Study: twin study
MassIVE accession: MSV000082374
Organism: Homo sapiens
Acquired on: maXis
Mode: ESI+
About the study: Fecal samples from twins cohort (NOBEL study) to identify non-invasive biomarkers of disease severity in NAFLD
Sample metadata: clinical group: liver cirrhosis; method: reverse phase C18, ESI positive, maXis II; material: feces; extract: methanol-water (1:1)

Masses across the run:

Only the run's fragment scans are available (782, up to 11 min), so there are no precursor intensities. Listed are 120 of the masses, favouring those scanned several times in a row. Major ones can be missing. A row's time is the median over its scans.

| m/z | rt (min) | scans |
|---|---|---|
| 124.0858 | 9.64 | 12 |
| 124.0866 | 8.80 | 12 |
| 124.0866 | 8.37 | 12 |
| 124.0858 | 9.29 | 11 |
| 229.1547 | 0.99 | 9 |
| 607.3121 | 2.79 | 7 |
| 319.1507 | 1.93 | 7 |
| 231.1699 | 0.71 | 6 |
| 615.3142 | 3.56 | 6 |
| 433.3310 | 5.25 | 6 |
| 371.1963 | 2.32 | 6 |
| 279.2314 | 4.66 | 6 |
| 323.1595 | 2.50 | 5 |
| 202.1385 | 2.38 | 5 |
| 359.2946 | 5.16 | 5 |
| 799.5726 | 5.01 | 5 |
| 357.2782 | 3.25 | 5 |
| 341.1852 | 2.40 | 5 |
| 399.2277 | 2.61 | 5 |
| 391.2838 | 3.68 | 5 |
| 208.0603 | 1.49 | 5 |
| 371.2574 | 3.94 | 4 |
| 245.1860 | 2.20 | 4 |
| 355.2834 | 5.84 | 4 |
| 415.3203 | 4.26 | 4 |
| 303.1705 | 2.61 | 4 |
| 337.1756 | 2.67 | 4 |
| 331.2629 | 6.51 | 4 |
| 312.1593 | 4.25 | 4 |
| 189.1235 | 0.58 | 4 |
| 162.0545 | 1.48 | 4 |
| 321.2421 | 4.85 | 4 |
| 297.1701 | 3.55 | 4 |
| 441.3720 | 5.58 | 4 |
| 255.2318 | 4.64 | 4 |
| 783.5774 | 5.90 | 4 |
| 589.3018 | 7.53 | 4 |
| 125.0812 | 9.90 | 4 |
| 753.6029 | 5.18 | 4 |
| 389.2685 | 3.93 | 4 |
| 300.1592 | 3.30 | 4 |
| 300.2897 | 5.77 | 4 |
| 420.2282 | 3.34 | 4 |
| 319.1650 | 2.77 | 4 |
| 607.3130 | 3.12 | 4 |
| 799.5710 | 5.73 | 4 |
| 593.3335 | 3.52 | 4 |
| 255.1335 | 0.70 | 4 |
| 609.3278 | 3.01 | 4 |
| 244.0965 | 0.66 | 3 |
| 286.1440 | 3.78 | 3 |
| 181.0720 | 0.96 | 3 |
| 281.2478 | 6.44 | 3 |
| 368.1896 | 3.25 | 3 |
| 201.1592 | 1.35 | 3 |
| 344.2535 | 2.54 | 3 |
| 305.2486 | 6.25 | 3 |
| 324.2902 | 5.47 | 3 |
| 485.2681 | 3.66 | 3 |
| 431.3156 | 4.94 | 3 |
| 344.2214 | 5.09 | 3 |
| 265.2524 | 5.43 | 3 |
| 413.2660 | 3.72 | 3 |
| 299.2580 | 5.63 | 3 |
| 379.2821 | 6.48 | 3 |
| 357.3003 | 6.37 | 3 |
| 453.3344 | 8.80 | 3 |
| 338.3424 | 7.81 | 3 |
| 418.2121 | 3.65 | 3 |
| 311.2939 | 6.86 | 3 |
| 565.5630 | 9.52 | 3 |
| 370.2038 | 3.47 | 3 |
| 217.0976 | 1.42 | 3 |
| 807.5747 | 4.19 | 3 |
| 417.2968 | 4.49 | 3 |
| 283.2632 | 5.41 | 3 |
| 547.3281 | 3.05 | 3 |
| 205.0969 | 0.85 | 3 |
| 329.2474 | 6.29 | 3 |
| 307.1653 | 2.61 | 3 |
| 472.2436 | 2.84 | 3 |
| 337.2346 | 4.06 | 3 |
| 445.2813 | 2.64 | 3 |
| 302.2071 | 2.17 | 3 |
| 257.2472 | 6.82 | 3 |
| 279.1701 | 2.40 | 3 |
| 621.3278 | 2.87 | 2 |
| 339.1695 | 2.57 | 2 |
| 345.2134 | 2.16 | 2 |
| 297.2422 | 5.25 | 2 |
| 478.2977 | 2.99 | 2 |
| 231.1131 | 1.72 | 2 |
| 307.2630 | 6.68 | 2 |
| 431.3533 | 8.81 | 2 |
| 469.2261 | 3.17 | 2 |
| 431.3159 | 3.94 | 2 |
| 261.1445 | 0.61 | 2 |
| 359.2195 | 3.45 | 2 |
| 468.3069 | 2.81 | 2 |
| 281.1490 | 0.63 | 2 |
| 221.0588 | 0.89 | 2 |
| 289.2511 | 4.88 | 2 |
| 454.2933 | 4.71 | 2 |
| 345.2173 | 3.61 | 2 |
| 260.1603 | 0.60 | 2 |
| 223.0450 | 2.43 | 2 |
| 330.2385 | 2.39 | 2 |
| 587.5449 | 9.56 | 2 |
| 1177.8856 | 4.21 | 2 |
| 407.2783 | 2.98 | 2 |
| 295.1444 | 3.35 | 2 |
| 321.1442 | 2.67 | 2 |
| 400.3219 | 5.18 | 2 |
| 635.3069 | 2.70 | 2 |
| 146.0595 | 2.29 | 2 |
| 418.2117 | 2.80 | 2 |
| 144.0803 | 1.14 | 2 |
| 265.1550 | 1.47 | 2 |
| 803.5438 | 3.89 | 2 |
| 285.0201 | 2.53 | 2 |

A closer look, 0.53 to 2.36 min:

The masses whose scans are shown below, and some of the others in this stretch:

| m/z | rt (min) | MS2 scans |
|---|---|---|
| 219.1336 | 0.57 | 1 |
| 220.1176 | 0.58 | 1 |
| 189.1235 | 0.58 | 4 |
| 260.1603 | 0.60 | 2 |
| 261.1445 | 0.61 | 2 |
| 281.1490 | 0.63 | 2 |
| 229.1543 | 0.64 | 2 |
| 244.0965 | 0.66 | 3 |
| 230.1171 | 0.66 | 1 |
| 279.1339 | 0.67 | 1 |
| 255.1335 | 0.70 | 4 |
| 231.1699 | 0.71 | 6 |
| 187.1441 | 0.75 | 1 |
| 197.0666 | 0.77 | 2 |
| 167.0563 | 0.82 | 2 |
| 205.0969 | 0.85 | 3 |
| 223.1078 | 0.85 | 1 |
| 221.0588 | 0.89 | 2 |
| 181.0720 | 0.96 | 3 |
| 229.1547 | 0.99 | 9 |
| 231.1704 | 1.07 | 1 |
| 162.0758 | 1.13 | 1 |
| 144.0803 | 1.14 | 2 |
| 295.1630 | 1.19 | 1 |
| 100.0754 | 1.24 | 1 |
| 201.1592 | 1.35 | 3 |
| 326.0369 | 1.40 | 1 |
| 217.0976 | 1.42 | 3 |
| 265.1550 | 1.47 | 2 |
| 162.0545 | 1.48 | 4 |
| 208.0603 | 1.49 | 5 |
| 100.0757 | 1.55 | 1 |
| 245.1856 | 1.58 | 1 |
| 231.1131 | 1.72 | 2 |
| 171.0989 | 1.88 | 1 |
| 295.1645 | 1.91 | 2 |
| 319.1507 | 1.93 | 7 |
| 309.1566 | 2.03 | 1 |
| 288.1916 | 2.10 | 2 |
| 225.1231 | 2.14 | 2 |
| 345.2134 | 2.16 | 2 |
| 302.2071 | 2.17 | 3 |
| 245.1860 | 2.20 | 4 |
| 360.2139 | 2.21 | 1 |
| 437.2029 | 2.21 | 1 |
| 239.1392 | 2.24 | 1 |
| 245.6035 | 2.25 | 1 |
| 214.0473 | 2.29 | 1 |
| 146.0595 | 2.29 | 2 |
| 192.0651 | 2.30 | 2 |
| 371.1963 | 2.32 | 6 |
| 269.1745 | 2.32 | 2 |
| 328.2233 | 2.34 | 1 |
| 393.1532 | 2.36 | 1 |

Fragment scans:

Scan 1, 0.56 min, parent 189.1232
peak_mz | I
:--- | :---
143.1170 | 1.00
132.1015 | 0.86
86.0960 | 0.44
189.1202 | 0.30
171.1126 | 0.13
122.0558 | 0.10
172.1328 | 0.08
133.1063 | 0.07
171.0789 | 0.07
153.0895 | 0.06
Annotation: [M+H]+ of C8H16N2O3; probably Gly-Leu, CC(C)CC(NC(=O)CN)C(=O)O or a near isomer. Estimated probability 0.78. Class: Carboxylic acids and derivatives.
Peak assignments:
  171.1126 C8H15N2O2+ (H2O lost)
  143.1170 C7H15N2O+ (CH2O2 lost)
  132.1015 C6H14NO2+ (C2H3NO lost)
  86.0960 C5H12N+ (C3H5NO3 lost)

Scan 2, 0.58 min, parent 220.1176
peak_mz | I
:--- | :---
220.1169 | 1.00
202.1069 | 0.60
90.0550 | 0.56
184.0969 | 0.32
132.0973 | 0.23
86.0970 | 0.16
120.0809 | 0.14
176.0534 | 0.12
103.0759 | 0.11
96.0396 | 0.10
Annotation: Composition C9H18NO5+; not identified further. Estimated probability 1.00.
Possible structures for C9H17NO5 [M+H]+ (probability):
  pantothenic acid, CC(C)(CO)C(O)C(=O)NCCC(=O)O 36%
  2-[(2,4-dihydroxy-3,3-dimethylbutanoyl)amino]propanoic acid, CC(NC(=O)C(O)C(C)(C)CO)C(=O)O 7%
  Hyacinthacine c4, CC1C(O)C(O)C2C(O)C(O)C(CO)N12 4%
  not listed 53%
Peak assignments:
  220.1169 precursor
  202.1069 C9H16NO4+ (H2O lost)
  184.0969 C9H14NO3+ (2 H2O lost)
  120.0809 C8H10N+
  103.0759 C5H11O2+ (C4H7NO3 lost)
  90.0550 C3H8NO2+ (C6H10O3 lost)
  86.0970 C5H12N+ (C4H6O5 lost)

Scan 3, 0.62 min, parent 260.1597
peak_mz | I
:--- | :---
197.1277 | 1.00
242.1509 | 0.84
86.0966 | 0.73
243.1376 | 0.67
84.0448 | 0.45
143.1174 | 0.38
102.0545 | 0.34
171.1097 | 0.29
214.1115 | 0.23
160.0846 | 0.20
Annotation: Likely formula C11H21N3O4 ([M+H]+, ion C11H22N3O4+).

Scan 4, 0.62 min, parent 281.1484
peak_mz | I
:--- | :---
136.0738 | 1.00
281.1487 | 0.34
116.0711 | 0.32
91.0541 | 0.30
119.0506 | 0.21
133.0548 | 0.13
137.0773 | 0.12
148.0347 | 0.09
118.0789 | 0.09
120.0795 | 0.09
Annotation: Best ion formula, uncertain: C14H21N2O4+. This scan alone may not settle the call.

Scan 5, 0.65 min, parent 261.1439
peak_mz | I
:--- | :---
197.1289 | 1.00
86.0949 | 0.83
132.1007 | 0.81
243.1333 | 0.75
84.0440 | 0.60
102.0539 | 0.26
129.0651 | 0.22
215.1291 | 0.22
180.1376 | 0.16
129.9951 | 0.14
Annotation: [M+H]+ of C11H20N2O5; a weak lead is Glu-Leu, CC(C)CC(NC(=O)C(N)CCC(=O)O)C(=O)O or something close to it. Estimated probability 0.51. Class: Carboxylic acids and derivatives.
Peak assignments:
  243.1333 C11H19N2O4+ (H2O lost)
  197.1289 C10H17N2O2+ (CH2O2 + H2O lost)
  132.1007 C6H14NO2+ (C5H7NO3 lost)
  129.0651 C5H9N2O2+ (C6H12O3 lost)
  102.0539 C4H8NO2+ (C7H13NO3 lost)
  84.0440 C4H6NO+ (C7H15NO4 lost)

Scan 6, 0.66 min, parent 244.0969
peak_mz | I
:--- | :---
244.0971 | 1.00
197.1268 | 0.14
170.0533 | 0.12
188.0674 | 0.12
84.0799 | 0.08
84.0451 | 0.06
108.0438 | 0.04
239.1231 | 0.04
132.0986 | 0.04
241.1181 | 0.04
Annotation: Best ion formula, uncertain: C14H14NO3+. This scan alone may not settle the call.

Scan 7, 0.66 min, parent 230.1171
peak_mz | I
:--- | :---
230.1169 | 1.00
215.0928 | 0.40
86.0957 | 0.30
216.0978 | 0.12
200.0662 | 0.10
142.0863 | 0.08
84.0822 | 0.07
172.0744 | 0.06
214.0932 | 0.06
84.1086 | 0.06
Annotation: Likely formula C14H15NO2 ([M+H]+, ion C14H16NO2+).

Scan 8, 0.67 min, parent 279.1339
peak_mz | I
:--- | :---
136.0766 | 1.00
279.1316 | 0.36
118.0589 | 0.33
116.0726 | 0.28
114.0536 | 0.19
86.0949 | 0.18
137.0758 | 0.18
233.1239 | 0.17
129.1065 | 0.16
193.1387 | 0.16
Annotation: Composition C14H19N2O4+; not identified further. This scan alone may not settle the call.

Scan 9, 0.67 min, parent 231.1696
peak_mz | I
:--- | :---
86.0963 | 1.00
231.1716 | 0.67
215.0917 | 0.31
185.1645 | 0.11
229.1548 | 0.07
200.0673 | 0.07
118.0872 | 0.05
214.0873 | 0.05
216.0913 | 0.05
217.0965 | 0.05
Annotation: Likely formula C11H22N2O3 ([M+H]+, ion C11H23N2O3+). Estimated probability 0.93. Class: Carboxylic acids and derivatives.
Peak assignments:
  231.1716 precursor
  185.1645 C10H21N2O+ (CH2O2 lost)
  86.0963 C5H12N+ (C6H11NO3 lost)

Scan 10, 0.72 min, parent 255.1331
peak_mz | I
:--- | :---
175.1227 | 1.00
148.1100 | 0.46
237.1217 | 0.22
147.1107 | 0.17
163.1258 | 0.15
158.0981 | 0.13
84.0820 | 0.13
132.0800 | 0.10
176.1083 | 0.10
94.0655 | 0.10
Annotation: Likely formula C12H18N2O4 ([M+H]+, ion C12H19N2O4+). This scan alone may not settle the call. Estimated probability 0.75.
Peak assignments:
  237.1217 C12H17N2O3+ (H2O lost)
  175.1227 C11H15N2+ (CH4O4 lost)
  132.0800 C9H10N+ (C3H9NO4 lost)
  94.0655 C6H8N+ (C6H11NO4 lost)

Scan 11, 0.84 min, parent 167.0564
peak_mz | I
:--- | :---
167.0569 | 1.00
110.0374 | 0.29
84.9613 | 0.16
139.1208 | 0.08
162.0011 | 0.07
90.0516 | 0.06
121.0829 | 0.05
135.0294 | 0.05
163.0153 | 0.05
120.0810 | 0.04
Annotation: Best ion formula, uncertain: C6H7N4O2+.

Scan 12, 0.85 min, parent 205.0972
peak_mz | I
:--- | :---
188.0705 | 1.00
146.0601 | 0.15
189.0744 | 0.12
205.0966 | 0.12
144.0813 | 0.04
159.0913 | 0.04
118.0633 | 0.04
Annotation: [M+H]+ of Tryptophan (C11H12N2O2); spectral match. NC(Cc1c[nH]c2ccccc12)C(=O)O The isomer O=C(O)CNCc1c[nH]c2ccccc12 fits about as well. Class: Organoheterocyclic compounds / Indoles and derivatives.
Peak assignments:
  205.0966 precursor
  188.0705 C11H10NO2+ (NH3 lost)
  159.0913 C10H11N2+ (CH2O2 lost)
  146.0601 C9H8NO+ (C2H5NO lost)
  144.0813 C10H10N+ (CH3NO2 lost)

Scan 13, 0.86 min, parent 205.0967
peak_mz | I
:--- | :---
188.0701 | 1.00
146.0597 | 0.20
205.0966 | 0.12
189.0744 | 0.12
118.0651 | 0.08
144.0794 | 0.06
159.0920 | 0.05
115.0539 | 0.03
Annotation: [M+H]+ of Tryptophan (C11H12N2O2); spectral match. NC(Cc1c[nH]c2ccccc12)C(=O)O The isomer O=C(O)CNCc1c[nH]c2ccccc12 fits about as well. Belongs to Organoheterocyclic compounds > Indoles and derivatives.
Peak assignments:
  205.0966 precursor
  188.0701 C11H10NO2+ (NH3 lost)
  159.0920 C10H11N2+ (CH2O2 lost)
  146.0597 C9H8NO+ (C2H5NO lost)
  144.0794 C10H10N+ (CH3NO2 lost)
  118.0651 C8H8N+ (C3H5NO2 lost)

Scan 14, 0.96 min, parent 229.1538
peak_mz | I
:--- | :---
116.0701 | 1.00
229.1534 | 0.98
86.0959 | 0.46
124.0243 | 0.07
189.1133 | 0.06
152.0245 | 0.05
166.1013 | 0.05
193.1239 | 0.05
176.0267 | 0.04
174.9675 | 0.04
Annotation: Likely formula C11H20N2O3 ([M+H]+, ion C11H21N2O3+). Estimated probability 0.97. Class: Carboxylic acids and derivatives.
Possible structures for C11H20N2O3 [M+H]+ (probability):
  H-Ile-Pro-OH, CCC(C)C(N)C(=O)N1CCCC1C(=O)O 18%
  Leucylproline, CC(C)CC(N)C(=O)N1CCCC1C(=O)O 14%
  not listed 68%
Peak assignments:
  229.1534 precursor
  116.0701 C5H10NO2+ (C6H11NO lost)
  86.0959 C5H12N+ (C6H9NO3 lost)

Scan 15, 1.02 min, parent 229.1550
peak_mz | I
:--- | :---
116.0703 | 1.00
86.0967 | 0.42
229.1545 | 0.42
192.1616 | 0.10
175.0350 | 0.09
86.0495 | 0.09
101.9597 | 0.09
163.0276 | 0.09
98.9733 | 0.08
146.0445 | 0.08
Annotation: Likely formula C11H20N2O3 ([M+H]+, ion C11H21N2O3+). Estimated probability 0.91. Class: Carboxylic acids and derivatives.
Possible structures for C11H20N2O3 [M+H]+ (probability):
  H-Ile-Pro-OH, CCC(C)C(N)C(=O)N1CCCC1C(=O)O 29%
  Leucylproline, CC(C)CC(N)C(=O)N1CCCC1C(=O)O 9%
  not listed 62%
Peak assignments:
  229.1545 precursor
  116.0703 C5H10NO2+ (C6H11NO lost)
  86.0967 C5H12N+ (C6H9NO3 lost)

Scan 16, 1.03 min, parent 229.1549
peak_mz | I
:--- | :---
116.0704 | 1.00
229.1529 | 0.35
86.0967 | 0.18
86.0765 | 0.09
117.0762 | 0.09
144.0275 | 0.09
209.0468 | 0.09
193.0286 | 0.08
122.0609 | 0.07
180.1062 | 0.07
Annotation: Likely formula C11H20N2O3 ([M+H]+, ion C11H21N2O3+). Estimated probability 0.92. Class: Carboxylic acids and derivatives.
Peak assignments:
  229.1529 precursor
  116.0704 C5H10NO2+ (C6H11NO lost)
  86.0967 C5H12N+ (C6H9NO3 lost)

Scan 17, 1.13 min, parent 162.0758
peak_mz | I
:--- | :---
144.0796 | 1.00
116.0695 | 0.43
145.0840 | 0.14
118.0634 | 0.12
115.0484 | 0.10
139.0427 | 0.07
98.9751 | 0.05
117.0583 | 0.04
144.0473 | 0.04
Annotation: Likely formula C6H11NO4 ([M+H]+, ion C6H12NO4+). Much of the strong signal is not assigned to this ion.

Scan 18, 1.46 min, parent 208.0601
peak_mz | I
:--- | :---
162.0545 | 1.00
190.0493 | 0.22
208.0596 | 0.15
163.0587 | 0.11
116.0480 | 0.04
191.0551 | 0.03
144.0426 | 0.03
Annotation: Likely formula C10H9NO4 ([M+H]+, ion C10H10NO4+). Estimated probability 0.98.
Possible structures for C10H9NO4 [M+H]+ (probability):
  2-(6-hydroxy-2-oxo-1,3-dihydroindol-3-yl)acetic acid, O=C(O)CC1C(=O)Nc2cc(O)ccc21 8%
  2-(7-hydroxy-2-oxo-1,3-dihydroindol-3-yl)acetic acid, O=C(O)CC1C(=O)Nc2c(O)cccc21 7%
  2-(5-hydroxy-2-oxo-1,3-dihydroindol-3-yl)acetic acid, O=C(O)CC1C(=O)Nc2ccc(O)cc21 (in silico) 5%
  not listed 80%
Peak assignments:
  208.0596 precursor
  190.0493 C10H8NO3+ (H2O lost)
  162.0545 C9H8NO2+ (CH2O2 lost)

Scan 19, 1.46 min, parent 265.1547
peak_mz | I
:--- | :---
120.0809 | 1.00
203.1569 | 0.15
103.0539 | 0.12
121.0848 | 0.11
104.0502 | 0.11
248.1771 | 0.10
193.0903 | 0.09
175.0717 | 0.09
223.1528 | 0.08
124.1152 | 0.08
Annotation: Likely formula C14H20N2O3 ([M+H]+, ion C14H21N2O3+). Estimated probability 0.96. Class: Carboxylic acids and derivatives.
Peak assignments:
  120.0809 C8H10N+ (C6H11NO3 lost)
  103.0539 C8H7+ (C6H14N2O3 lost)

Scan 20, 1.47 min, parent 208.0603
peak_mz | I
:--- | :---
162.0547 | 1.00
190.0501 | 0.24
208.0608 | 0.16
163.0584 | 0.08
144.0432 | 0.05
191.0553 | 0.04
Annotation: Likely formula C10H9NO4 ([M+H]+, ion C10H10NO4+). Estimated probability 0.98.
Possible structures for C10H9NO4 [M+H]+ (probability):
  2-(6-hydroxy-2-oxo-1,3-dihydroindol-3-yl)acetic acid, O=C(O)CC1C(=O)Nc2cc(O)ccc21 8%
  2-(7-hydroxy-2-oxo-1,3-dihydroindol-3-yl)acetic acid, O=C(O)CC1C(=O)Nc2c(O)cccc21 7%
  2-(5-hydroxy-2-oxo-1,3-dihydroindol-3-yl)acetic acid, O=C(O)CC1C(=O)Nc2ccc(O)cc21 (in silico) 5%
  not listed 80%
Peak assignments:
  208.0608 precursor
  190.0501 C10H8NO3+ (H2O lost)
  162.0547 C9H8NO2+ (CH2O2 lost)
  144.0432 C9H6NO+ (CH2O2 + H2O lost)

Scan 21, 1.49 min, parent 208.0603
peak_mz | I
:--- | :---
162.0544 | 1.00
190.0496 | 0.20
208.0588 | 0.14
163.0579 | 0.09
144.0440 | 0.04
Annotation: Likely formula C10H9NO4 ([M+H]+, ion C10H10NO4+). Estimated probability 0.98.
Possible structures for C10H9NO4 [M+H]+ (probability):
  2-(6-hydroxy-2-oxo-1,3-dihydroindol-3-yl)acetic acid, O=C(O)CC1C(=O)Nc2cc(O)ccc21 8%
  2-(7-hydroxy-2-oxo-1,3-dihydroindol-3-yl)acetic acid, O=C(O)CC1C(=O)Nc2c(O)cccc21 7%
  2-(5-hydroxy-2-oxo-1,3-dihydroindol-3-yl)acetic acid, O=C(O)CC1C(=O)Nc2ccc(O)cc21 (in silico) 5%
  not listed 80%
Peak assignments:
  208.0588 precursor
  190.0496 C10H8NO3+ (H2O lost)
  162.0544 C9H8NO2+ (CH2O2 lost)
  144.0440 C9H6NO+ (CH2O2 + H2O lost)

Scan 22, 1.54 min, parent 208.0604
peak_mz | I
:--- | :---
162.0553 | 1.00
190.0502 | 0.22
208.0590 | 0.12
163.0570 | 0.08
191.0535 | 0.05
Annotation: Likely formula C10H9NO4 ([M+H]+, ion C10H10NO4+). Estimated probability 0.98.
Possible structures for C10H9NO4 [M+H]+ (probability):
  2-(6-hydroxy-2-oxo-1,3-dihydroindol-3-yl)acetic acid, O=C(O)CC1C(=O)Nc2cc(O)ccc21 8%
  2-(7-hydroxy-2-oxo-1,3-dihydroindol-3-yl)acetic acid, O=C(O)CC1C(=O)Nc2c(O)cccc21 7%
  2-(5-hydroxy-2-oxo-1,3-dihydroindol-3-yl)acetic acid, O=C(O)CC1C(=O)Nc2ccc(O)cc21 (in silico) 5%
  not listed 80%
Peak assignments:
  208.0590 precursor
  190.0502 C10H8NO3+ (H2O lost)
  162.0553 C9H8NO2+ (CH2O2 lost)

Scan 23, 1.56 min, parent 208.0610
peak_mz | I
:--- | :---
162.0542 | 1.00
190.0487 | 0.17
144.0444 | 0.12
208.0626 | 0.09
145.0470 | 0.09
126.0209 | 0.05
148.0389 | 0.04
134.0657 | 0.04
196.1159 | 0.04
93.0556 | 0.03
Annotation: Likely formula C10H9NO4 ([M+H]+, ion C10H10NO4+). Estimated probability 0.95.
Possible structures for C10H9NO4 [M+H]+ (probability):
  2-(6-hydroxy-2-oxo-1,3-dihydroindol-3-yl)acetic acid, O=C(O)CC1C(=O)Nc2cc(O)ccc21 8%
  2-(7-hydroxy-2-oxo-1,3-dihydroindol-3-yl)acetic acid, O=C(O)CC1C(=O)Nc2c(O)cccc21 7%
  2-(5-hydroxy-2-oxo-1,3-dihydroindol-3-yl)acetic acid, O=C(O)CC1C(=O)Nc2ccc(O)cc21 (in silico) 5%
  not listed 80%
Peak assignments:
  190.0487 C10H8NO3+ (H2O lost)
  162.0542 C9H8NO2+ (CH2O2 lost)
  148.0389 C8H6NO2+ (C2H4O2 lost)
  144.0444 C9H6NO+ (CH2O2 + H2O lost)

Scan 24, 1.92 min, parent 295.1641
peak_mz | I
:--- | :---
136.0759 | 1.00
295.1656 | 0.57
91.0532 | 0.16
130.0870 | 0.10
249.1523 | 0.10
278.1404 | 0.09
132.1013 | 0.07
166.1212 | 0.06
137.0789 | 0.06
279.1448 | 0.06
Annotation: Likely formula C15H22N2O4 ([M+H]+, ion C15H23N2O4+). Estimated probability 0.96. Class: Carboxylic acids and derivatives.
Possible structures for C15H22N2O4 [M+H]+ (probability):
  CCCCC(NC(=O)C(N)Cc1ccc(O)cc1)C(=O)O 15%
  H-Tyr-Leu-OH, CC(C)CC(NC(=O)C(N)Cc1ccc(O)cc1)C(=O)O 14%
  H-Tyr-Ile-OH, CCC(C)C(NC(=O)C(N)Cc1ccc(O)cc1)C(=O)O 7%
  not listed 64%
Peak assignments:
  295.1656 precursor
  166.1212 C10H16NO+ (C5H7NO3 lost)
  136.0759 C8H10NO+ (C7H13NO3 lost)
  132.1013 C6H14NO2+ (C9H9NO2 lost)
  91.0532 C7H7+

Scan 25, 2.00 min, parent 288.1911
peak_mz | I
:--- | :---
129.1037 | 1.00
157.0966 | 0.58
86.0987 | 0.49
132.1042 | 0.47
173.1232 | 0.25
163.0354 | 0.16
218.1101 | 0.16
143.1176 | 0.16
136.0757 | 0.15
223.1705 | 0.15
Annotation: Composition C13H26N3O4+; not identified further. This scan alone may not settle the call. Much of the strong signal is not assigned to this ion.

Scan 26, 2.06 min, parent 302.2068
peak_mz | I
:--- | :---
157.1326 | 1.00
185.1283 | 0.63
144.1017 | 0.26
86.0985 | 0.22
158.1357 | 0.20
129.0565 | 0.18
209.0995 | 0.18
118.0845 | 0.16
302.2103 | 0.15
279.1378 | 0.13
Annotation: Likely formula C14H27N3O4 ([M+H]+, ion C14H28N3O4+). Estimated probability 0.77.
Possible structures for C14H27N3O4 [M+H]+ (probability):
  Ala-Ile-Val, CCC(C)C(NC(=O)C(C)N)C(=O)NC(C(=O)O)C(C)C 7%
  Ala-Leu-Val, CC(C)CC(NC(=O)C(C)N)C(=O)NC(C(=O)O)C(C)C 5%
  Ile-Ala-Val, CCC(C)C(N)C(=O)NC(C)C(=O)NC(C(=O)O)C(C)C 5%
  not listed 83%
Peak assignments:
  185.1283 C9H17N2O2+ (C5H11NO2 lost)
  157.1326 C8H17N2O+ (C6H11NO3 lost)
  144.1017 C7H14NO2+ (C7H14N2O2 lost)
  129.0565 C9H7N+•

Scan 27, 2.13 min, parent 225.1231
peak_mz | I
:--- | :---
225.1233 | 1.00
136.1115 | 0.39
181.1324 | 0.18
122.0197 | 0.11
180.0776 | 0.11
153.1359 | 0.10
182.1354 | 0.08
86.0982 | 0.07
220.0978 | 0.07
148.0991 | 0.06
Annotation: Best ion formula, uncertain: C11H17N2O3+. Estimated probability 0.83.
Peak assignments:
  225.1233 precursor
  181.1324 C10H17N2O+ (CO2 lost)
  180.0776 C10H12O3+•
  148.0991 C9H12N2+•
  136.1115 C9H14N+ (C2H3NO3 lost)

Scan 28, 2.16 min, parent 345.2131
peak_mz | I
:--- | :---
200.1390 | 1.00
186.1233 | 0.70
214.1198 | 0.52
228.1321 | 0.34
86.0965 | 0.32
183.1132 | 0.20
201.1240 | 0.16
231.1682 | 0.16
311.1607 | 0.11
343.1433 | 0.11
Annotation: Likely formula C15H28N4O5 ([M+H]+, ion C15H29N4O5+). Estimated probability 0.94.
Peak assignments:
  231.1682 C11H23N2O3+ (C4H6N2O2 lost)
  228.1321 C10H18N3O3+ (C5H11NO2 lost)
  200.1390 C9H18N3O2+ (C6H11NO3 lost)
  186.1233 C8H16N3O2+ (C7H13NO3 lost)
  183.1132 C9H15N2O2+ (C6H14N2O3 lost)
  86.0965 C5H12N+

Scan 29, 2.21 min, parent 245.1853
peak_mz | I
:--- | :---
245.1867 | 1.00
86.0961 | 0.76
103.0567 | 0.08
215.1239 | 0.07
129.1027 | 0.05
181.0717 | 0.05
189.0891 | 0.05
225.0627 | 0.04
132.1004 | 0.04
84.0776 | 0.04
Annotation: [M+H]+ of C12H24N2O3; a weak lead is Leucylleucine, CC(C)CC(N)C(=O)NC(CC(C)C)C(=O)O or something close to it. Estimated probability 0.55. Class: Carboxylic acids and derivatives.
Possible structures for C12H24N2O3 [M+H]+ (probability):
  Leucylleucine, CC(C)CC(N)C(=O)NC(CC(C)C)C(=O)O 5%
  H-Leu-Ile-OH, CCC(C)C(NC(=O)C(N)CC(C)C)C(=O)O 5%
  H-Ile-Leu-OH, CCC(C)C(N)C(=O)NC(CC(C)C)C(=O)O 4%
  not listed 86%
Peak assignments:
  245.1867 precursor
  132.1004 C6H14NO2+ (C6H11NO lost)
  129.1027 C6H13N2O+ (C6H12O2 lost)
  86.0961 C5H12N+ (C7H13NO3 lost)

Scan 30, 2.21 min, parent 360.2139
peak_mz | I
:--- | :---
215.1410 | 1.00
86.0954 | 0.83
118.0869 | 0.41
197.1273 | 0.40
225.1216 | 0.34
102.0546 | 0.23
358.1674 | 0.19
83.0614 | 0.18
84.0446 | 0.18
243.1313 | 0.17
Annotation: Best ion formula, uncertain: C16H30N3O6+. Estimated probability 0.53.
Possible structures for C16H29N3O6 [M+H]+ (probability):
  Glu-Ile-Val, CCC(C)C(NC(=O)C(N)CCC(=O)O)C(=O)NC(C(=O)O)C(C)C 14%
  Leu-Glu-Val, CC(C)CC(N)C(=O)NC(CCC(=O)O)C(=O)NC(C(=O)O)C(C)C 6%
  Ile-Glu-Val, CCC(C)C(N)C(=O)NC(CCC(=O)O)C(=O)NC(C(=O)O)C(C)C 4%
  not listed 76%
Peak assignments:
  225.1216 C11H17N2O3+ (C5H13NO3 lost)
  197.1273 C10H17N2O2+ (C6H13NO4 lost)
  118.0869 C5H12NO2+
  102.0546 C4H8NO2+
  86.0954 C5H12N+
  84.0446 C4H6NO+

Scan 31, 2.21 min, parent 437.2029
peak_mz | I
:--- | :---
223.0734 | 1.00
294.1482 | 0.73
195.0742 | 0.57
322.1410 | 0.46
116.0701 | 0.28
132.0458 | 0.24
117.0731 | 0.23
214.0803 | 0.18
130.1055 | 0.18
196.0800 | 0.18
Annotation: Best ion formula, uncertain: C20H29N4O7+. This scan alone may not settle the call. Estimated probability 0.69.
Peak assignments:
  294.1482 C19H20NO2+
  214.0803 C8H12N3O4+
  116.0701 C5H10NO2+

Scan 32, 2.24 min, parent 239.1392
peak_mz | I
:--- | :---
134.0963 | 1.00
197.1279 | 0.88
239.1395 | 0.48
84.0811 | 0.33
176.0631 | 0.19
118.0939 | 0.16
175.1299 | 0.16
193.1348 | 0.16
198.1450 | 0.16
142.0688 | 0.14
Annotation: Likely formula C12H18N2O3 ([M+H]+, ion C12H19N2O3+). Estimated probability 0.77.
Possible structures for C12H18N2O3 [M+H]+ (probability):
  CC(=O)NC(CCCCn1cccc1)C(=O)O (in silico) 11%
  CC(=O)NCC(O)CCCn1cccc1C=O (in silico) 3%
  not listed 86%
Peak assignments:
  239.1395 precursor
  197.1279 C10H17N2O2+ (C2H2O lost)
  134.0963 C9H12N+ (C3H7NO3 lost)
  84.0811 C5H10N+ (C7H9NO3 lost)

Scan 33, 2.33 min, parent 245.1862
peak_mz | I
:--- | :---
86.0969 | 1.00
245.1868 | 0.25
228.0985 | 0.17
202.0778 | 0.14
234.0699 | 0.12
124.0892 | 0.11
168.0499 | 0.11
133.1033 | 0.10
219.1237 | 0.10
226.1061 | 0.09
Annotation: Likely formula C12H24N2O3 ([M+H]+, ion C12H25N2O3+). Estimated probability 0.90. Class: Carboxylic acids and derivatives.
Possible structures for C12H24N2O3 [M+H]+ (probability):
  Leucylleucine, CC(C)CC(N)C(=O)NC(CC(C)C)C(=O)O 5%
  H-Leu-Ile-OH, CCC(C)C(NC(=O)C(N)CC(C)C)C(=O)O 5%
  2-[[(2S)-2-amino-4-methylpentanoyl]amino]hexanoic acid, CCCCC(NC(=O)C(N)CC(C)C)C(=O)O 5%
  not listed 85%
Peak assignments:
  245.1868 precursor
  86.0969 C5H12N+ (C7H13NO3 lost)

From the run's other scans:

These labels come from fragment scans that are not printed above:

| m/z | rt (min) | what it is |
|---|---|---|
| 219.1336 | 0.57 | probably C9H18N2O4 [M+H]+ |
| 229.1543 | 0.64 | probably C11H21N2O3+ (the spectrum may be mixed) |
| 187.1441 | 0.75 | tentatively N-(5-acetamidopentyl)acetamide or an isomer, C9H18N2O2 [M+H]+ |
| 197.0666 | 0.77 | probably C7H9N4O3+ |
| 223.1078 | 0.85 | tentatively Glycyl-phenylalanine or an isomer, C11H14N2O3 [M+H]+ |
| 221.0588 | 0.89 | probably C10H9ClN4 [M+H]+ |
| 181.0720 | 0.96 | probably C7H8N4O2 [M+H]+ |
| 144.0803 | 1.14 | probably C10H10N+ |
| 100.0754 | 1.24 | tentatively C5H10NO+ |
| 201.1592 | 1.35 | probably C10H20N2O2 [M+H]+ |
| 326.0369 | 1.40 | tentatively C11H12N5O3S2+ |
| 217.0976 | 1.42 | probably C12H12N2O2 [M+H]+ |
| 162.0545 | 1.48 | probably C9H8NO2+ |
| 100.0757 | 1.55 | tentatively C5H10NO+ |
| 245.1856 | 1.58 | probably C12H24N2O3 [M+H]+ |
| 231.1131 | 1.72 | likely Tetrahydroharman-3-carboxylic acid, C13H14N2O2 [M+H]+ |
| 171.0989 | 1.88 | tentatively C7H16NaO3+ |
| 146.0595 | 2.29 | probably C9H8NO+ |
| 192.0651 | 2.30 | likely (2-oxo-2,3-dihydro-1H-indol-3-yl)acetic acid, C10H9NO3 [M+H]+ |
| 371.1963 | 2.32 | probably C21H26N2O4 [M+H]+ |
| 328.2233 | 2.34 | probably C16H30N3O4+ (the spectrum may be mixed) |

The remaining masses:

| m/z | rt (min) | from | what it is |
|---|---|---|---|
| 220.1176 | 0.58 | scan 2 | C9H18NO5+ |
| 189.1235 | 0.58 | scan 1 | likely Gly-Leu or an isomer, C8H16N2O3 [M+H]+ |
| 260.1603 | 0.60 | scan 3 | probably C11H21N3O4 [M+H]+ |
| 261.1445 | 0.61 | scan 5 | tentatively Glu-Leu or an isomer, C11H20N2O5 [M+H]+ |
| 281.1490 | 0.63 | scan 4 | tentatively C14H21N2O4+ |
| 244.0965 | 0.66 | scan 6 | tentatively C14H14NO3+ |
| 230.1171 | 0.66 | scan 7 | probably C14H15NO2 [M+H]+ |
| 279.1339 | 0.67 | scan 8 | probably C14H19N2O4+ |
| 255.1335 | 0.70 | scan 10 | probably C12H18N2O4 [M+H]+ |
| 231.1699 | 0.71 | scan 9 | probably C11H22N2O3 [M+H]+ |
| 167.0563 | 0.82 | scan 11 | tentatively C6H7N4O2+ |
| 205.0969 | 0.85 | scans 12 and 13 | putatively Tryptophan or an isomer, C11H12N2O2 [M+H]+ |
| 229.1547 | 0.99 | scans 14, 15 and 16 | probably C11H20N2O3 [M+H]+ |
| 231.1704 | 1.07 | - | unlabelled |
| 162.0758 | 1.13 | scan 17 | probably C6H11NO4 [M+H]+ (the spectrum may be mixed) |
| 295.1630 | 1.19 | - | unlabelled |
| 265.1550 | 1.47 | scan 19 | probably C14H20N2O3 [M+H]+ |
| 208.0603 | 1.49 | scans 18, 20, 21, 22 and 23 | probably C10H9NO4 [M+H]+ |
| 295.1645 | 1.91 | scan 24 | probably C15H22N2O4 [M+H]+ |
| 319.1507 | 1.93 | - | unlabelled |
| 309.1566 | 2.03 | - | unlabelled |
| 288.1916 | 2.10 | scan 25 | probably C13H26N3O4+ (the spectrum may be mixed) |
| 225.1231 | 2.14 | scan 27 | tentatively C11H17N2O3+ |
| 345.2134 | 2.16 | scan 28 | probably C15H28N4O5 [M+H]+ |
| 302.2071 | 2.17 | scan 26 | probably C14H27N3O4 [M+H]+ |
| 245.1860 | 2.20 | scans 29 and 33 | tentatively Leucylleucine or an isomer, C12H24N2O3 [M+H]+ |
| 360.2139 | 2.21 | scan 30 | tentatively C16H30N3O6+ |
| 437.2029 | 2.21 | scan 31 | tentatively C20H29N4O7+ |
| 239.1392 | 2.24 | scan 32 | probably C12H18N2O3 [M+H]+ |
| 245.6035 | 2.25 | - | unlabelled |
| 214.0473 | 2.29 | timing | probably [M+Na]+ of the molecule that gives 192.0651 (likely (2-oxo-2,3-dihydro-1H-indol-3-yl)acetic acid) |
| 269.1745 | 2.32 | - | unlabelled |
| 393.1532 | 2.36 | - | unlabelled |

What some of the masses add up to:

- At 2.30 min, 2 masses probably come from one molecule, likely (2-oxo-2,3-dihydro-1H-indol-3-yl)acetic acid (C10H9NO3): 192.0651 [M+H]+ and 214.0473 [M+Na]+.